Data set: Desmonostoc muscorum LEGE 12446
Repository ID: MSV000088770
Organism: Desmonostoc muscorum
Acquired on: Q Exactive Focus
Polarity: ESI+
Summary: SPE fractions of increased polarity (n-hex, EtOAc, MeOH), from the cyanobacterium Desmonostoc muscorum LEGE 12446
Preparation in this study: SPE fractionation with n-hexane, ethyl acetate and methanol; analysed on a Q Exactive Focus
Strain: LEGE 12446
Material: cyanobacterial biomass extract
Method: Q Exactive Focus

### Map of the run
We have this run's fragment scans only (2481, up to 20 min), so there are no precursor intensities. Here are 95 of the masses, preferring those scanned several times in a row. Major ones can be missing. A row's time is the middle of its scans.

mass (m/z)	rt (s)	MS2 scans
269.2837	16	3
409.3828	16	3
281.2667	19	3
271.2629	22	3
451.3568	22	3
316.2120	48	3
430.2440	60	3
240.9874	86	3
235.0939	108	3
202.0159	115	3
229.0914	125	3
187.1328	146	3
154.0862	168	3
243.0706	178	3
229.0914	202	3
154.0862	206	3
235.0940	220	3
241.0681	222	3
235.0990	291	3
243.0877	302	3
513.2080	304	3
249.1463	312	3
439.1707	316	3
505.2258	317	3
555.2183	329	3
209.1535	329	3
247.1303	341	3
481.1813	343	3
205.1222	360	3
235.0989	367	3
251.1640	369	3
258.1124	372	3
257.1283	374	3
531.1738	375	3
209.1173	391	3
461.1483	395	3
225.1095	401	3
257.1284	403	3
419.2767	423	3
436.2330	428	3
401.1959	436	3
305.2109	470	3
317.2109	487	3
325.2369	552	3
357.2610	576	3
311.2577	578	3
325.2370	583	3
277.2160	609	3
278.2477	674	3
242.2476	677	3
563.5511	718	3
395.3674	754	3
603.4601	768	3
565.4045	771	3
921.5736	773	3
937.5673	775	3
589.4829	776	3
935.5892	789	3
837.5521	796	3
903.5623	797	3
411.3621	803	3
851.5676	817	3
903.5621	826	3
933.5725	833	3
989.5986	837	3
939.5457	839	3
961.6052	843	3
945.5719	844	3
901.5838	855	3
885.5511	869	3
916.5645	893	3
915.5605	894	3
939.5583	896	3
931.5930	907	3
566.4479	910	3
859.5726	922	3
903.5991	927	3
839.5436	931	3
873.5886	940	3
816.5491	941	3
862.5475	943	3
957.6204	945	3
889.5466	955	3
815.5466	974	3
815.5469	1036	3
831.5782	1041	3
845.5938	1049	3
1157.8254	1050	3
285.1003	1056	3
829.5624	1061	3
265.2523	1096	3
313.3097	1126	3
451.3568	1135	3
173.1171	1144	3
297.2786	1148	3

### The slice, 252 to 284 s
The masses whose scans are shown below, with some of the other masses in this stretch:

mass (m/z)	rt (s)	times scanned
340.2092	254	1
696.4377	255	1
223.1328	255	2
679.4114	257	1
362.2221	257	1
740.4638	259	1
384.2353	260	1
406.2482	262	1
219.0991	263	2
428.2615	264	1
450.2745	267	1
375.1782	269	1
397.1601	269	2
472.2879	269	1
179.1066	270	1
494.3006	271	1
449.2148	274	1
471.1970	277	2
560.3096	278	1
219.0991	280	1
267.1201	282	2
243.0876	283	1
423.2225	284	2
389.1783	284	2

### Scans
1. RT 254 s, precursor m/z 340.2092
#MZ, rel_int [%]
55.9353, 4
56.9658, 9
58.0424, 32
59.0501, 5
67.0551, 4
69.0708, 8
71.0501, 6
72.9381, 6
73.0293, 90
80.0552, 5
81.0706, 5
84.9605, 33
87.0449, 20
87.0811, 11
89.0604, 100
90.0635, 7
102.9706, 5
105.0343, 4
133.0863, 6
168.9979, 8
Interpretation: By mass alone: 133.0863 C6H13O3+, 89.0604 C4H9O2+, 87.0811 C5H11O+, 87.0449 C4H7O2+, 81.0706 C6H9+, 73.0293 C3H5O2+, 71.0501 C4H7O+.

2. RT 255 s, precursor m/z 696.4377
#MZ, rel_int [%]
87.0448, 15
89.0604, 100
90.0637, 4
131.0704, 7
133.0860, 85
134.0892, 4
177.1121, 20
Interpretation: Likely HO-PEG15-OH, OCCOCCOCCOCCOCCOCCOCCOCCOCCOCCOCCOCCOCCOCCOCCO (C30H62O16, [M+NH4]+). Likely class: Organooxygen compounds.
Possible structures for C30H62O16 [M+NH4]+ (probability):
HO-PEG15-OH, OCCOCCOCCOCCOCCOCCOCCOCCOCCOCCOCCOCCOCCOCCOCCO, p=0.89
none of these, p=0.11
Peaks:
133.0860 C6H13O3+
131.0704 C6H11O3+
89.0604 C4H9O2+
87.0448 C4H7O2+

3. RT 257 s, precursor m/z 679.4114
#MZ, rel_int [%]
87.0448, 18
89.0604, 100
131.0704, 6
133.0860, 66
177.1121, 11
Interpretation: Appears at about the same time as scan 2, and the two masses fit one molecule, C30H62O16, as [M+NH4]+ there and [M+H]+ here. Likely HO-PEG15-OH, OCCOCCOCCOCCOCCOCCOCCOCCOCCOCCOCCOCCOCCOCCOCCO (C30H62O16, [M+H]+). Likely class: Organooxygen compounds.
Possible structures for C30H62O16 [M+H]+ (probability):
HO-PEG15-OH, OCCOCCOCCOCCOCCOCCOCCOCCOCCOCCOCCOCCOCCOCCOCCO, p=0.86
none of these, p=0.14
Peaks:
133.0860 C6H13O3+
131.0704 C6H11O3+
89.0604 C4H9O2+
87.0448 C4H7O2+

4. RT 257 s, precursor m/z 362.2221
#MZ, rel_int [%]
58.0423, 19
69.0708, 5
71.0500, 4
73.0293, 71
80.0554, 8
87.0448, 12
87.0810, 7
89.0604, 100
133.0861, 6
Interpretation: By mass alone: 89.0604 C4H9O2+, 87.0810 C5H11O+, 87.0448 C4H7O2+, 73.0293 C3H5O2+, 69.0708 C5H9+.

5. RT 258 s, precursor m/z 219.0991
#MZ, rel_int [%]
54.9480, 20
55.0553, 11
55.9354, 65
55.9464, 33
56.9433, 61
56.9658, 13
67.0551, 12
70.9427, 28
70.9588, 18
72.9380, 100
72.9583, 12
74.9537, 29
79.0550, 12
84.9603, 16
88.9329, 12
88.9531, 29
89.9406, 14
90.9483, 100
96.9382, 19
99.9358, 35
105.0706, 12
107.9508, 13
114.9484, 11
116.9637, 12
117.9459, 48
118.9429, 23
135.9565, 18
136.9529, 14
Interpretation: Composition C11H16NaO3+; not identified further. Another ion of the same compound would help confirm this. Much of the strong signal is not assigned to this ion.

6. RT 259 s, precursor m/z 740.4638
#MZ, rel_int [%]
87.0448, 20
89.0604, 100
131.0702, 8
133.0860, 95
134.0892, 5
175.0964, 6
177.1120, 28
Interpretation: Likely HO-PEG16-OH, OCCOCCOCCOCCOCCOCCOCCOCCOCCOCCOCCOCCOCCOCCOCCOCCO (C32H66O17, [M+NH4]+). Likely class: Organooxygen compounds.
Possible structures for C32H66O17 [M+NH4]+ (probability):
HO-PEG16-OH, OCCOCCOCCOCCOCCOCCOCCOCCOCCOCCOCCOCCOCCOCCOCCOCCO, p=0.84
none of these, p=0.16
Peaks:
133.0860 C6H13O3+
131.0702 C6H11O3+
89.0604 C4H9O2+
87.0448 C4H7O2+

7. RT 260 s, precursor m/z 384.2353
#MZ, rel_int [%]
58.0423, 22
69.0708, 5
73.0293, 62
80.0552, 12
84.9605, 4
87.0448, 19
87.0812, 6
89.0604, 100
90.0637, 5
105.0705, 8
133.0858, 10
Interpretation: Formula candidates: C18H35NNaO6+, score 0.10. By mass alone: 105.0705 C8H9+, 89.0604 C4H9O2+, 87.0812 C5H11O+, 87.0448 C4H7O2+, 73.0293 C3H5O2+.

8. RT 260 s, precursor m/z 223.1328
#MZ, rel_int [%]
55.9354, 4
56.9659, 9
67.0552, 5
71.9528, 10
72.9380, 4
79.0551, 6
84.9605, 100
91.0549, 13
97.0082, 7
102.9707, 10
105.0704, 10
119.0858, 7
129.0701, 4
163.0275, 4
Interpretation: Ion formula probably C13H19O3+. This spectrum alone may not be enough to confirm it. Much of the strong signal is not assigned to this ion.

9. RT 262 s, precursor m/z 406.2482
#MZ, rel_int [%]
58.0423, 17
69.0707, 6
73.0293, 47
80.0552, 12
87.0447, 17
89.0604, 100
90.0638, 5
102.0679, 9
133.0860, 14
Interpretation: By mass alone: 89.0604 C4H9O2+, 87.0447 C4H7O2+, 73.0293 C3H5O2+, 69.0707 C5H9+.

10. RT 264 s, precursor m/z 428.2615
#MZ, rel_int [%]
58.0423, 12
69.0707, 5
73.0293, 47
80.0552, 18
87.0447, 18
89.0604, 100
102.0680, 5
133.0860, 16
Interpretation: By mass alone: 89.0604 C4H9O2+, 87.0447 C4H7O2+, 73.0293 C3H5O2+.

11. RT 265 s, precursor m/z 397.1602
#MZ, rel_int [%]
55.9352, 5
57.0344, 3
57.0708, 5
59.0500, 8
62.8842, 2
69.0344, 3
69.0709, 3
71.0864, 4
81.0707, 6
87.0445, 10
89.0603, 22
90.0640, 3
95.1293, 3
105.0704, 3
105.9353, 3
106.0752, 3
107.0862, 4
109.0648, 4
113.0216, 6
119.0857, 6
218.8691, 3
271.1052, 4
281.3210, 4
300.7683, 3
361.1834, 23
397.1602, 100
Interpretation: By mass alone: 107.0862 C8H11+, 105.0704 C8H9+, 89.0603 C4H9O2+, 87.0445 C4H7O2+, 81.0707 C6H9+, 71.0864 C5H11+, 69.0344 C4H5O+.

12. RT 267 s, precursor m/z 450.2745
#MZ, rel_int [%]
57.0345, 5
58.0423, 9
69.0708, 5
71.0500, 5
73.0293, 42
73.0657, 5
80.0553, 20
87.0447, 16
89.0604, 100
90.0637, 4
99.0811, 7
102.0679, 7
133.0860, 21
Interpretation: By mass alone: 99.0811 C6H11O+, 89.0604 C4H9O2+, 87.0447 C4H7O2+, 73.0293 C3H5O2+, 69.0708 C5H9+.

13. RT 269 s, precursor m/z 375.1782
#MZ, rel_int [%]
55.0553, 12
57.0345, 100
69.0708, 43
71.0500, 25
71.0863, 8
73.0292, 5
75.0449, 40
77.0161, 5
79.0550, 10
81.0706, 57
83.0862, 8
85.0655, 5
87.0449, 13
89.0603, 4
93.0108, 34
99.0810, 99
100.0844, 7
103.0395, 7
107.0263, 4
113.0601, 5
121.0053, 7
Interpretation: By mass alone: 103.0395 C4H7O3+, 99.0810 C6H11O+, 87.0449 C4H7O2+, 85.0655 C5H9O+, 83.0862 C6H11+, 81.0706 C6H9+, 79.0550 C6H7+, 75.0449 C3H7O2+, 71.0863 C5H11+, 71.0500 C4H7O+, 69.0708 C5H9+.

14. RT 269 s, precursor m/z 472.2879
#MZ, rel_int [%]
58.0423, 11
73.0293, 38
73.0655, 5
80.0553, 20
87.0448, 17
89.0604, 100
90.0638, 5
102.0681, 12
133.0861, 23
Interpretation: By mass alone: 89.0604 C4H9O2+, 87.0448 C4H7O2+, 73.0293 C3H5O2+.

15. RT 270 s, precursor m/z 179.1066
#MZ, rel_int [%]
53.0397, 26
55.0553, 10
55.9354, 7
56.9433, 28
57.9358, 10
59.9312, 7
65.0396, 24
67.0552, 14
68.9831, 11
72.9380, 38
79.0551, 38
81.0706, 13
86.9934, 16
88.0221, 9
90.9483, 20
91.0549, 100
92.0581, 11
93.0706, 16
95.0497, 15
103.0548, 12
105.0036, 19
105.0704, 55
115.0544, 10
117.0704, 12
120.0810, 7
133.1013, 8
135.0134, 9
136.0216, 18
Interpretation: Composition C11H15O2+; not identified further.
Peaks:
133.1013 C10H13+
117.0704 C9H9+
115.0544 C9H7+
105.0704 C8H9+
103.0548 C8H7+
95.0497 C6H7O+
93.0706 C7H9+
91.0549 C7H7+
81.0706 C6H9+
79.0551 C6H7+
67.0552 C5H7+
65.0396 C5H5+
55.0553 C4H7+
53.0397 C4H5+

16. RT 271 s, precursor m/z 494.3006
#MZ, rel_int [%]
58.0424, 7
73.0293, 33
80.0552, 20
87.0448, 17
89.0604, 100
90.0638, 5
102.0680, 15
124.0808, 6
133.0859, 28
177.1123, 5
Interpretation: By mass alone: 89.0604 C4H9O2+, 87.0448 C4H7O2+, 73.0293 C3H5O2+.

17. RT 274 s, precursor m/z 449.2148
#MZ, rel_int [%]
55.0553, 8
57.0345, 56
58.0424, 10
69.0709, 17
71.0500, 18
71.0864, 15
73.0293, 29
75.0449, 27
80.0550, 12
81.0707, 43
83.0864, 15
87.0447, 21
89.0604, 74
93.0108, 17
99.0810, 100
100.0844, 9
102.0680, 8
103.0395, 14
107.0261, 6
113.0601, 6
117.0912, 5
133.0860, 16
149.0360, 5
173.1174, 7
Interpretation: By mass alone: 113.0601 C6H9O2+, 103.0395 C4H7O3+, 99.0810 C6H11O+, 89.0604 C4H9O2+, 87.0447 C4H7O2+, 83.0864 C6H11+, 81.0707 C6H9+, 75.0449 C3H7O2+, 73.0293 C3H5O2+, 71.0864 C5H11+, 71.0500 C4H7O+.

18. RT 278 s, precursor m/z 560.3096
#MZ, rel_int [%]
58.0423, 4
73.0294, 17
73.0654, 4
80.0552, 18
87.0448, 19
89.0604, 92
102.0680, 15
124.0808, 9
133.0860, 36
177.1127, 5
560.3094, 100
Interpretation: By mass alone: 89.0604 C4H9O2+, 87.0448 C4H7O2+, 73.0294 C3H5O2+.

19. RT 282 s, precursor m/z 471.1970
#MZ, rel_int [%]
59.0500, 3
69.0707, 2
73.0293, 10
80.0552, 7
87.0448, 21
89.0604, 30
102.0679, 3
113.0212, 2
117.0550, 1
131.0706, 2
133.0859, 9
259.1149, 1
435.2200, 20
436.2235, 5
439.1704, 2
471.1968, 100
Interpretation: By mass alone: 131.0706 C6H11O3+, 89.0604 C4H9O2+, 87.0448 C4H7O2+, 73.0293 C3H5O2+, 69.0707 C5H9+.

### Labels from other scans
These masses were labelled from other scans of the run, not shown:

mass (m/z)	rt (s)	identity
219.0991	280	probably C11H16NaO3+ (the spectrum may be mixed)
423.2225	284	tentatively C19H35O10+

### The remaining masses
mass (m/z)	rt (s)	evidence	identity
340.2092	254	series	likely a PEG-type polymer or detergent, in a series with steps of C2H4O
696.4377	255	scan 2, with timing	probably [M+NH4]+ of the molecule that gives 679.4114 (likely HO-PEG15-OH), usually a lab contaminant
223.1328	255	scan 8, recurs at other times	tentatively C13H19O3+ (the spectrum may be mixed) (perhaps background, or a peak's tail)
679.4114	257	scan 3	likely HO-PEG15-OH, C30H62O16 [M+H]+, usually a lab contaminant
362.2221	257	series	likely a PEG-type polymer or detergent, in a series with steps of C2H4O
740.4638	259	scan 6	likely HO-PEG16-OH, C32H66O17 [M+NH4]+, usually a lab contaminant
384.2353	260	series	likely a PEG-type polymer or detergent, in a series with steps of C2H4O
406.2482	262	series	likely a PEG-type polymer or detergent, in a series with steps of C2H4O
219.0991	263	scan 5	probably C11H16NaO3+ (the spectrum may be mixed)
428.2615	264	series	likely a PEG-type polymer or detergent, in a series with steps of C2H4O
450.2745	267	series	likely a PEG-type polymer or detergent, in a series with steps of C2H4O
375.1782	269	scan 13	unknown
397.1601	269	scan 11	unknown
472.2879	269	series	likely a PEG-type polymer or detergent, in a series with steps of C2H4O
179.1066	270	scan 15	C11H15O2+
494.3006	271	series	likely a PEG-type polymer or detergent, in a series with steps of C2H4O
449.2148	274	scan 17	unknown
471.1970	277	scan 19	unknown
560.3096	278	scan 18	unknown
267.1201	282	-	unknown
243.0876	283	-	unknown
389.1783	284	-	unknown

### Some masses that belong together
- At 257 s, 2 masses probably come from one molecule, likely HO-PEG15-OH (C30H62O16), usually a lab contaminant: 679.4114 [M+H]+ and 696.4377 [M+NH4]+.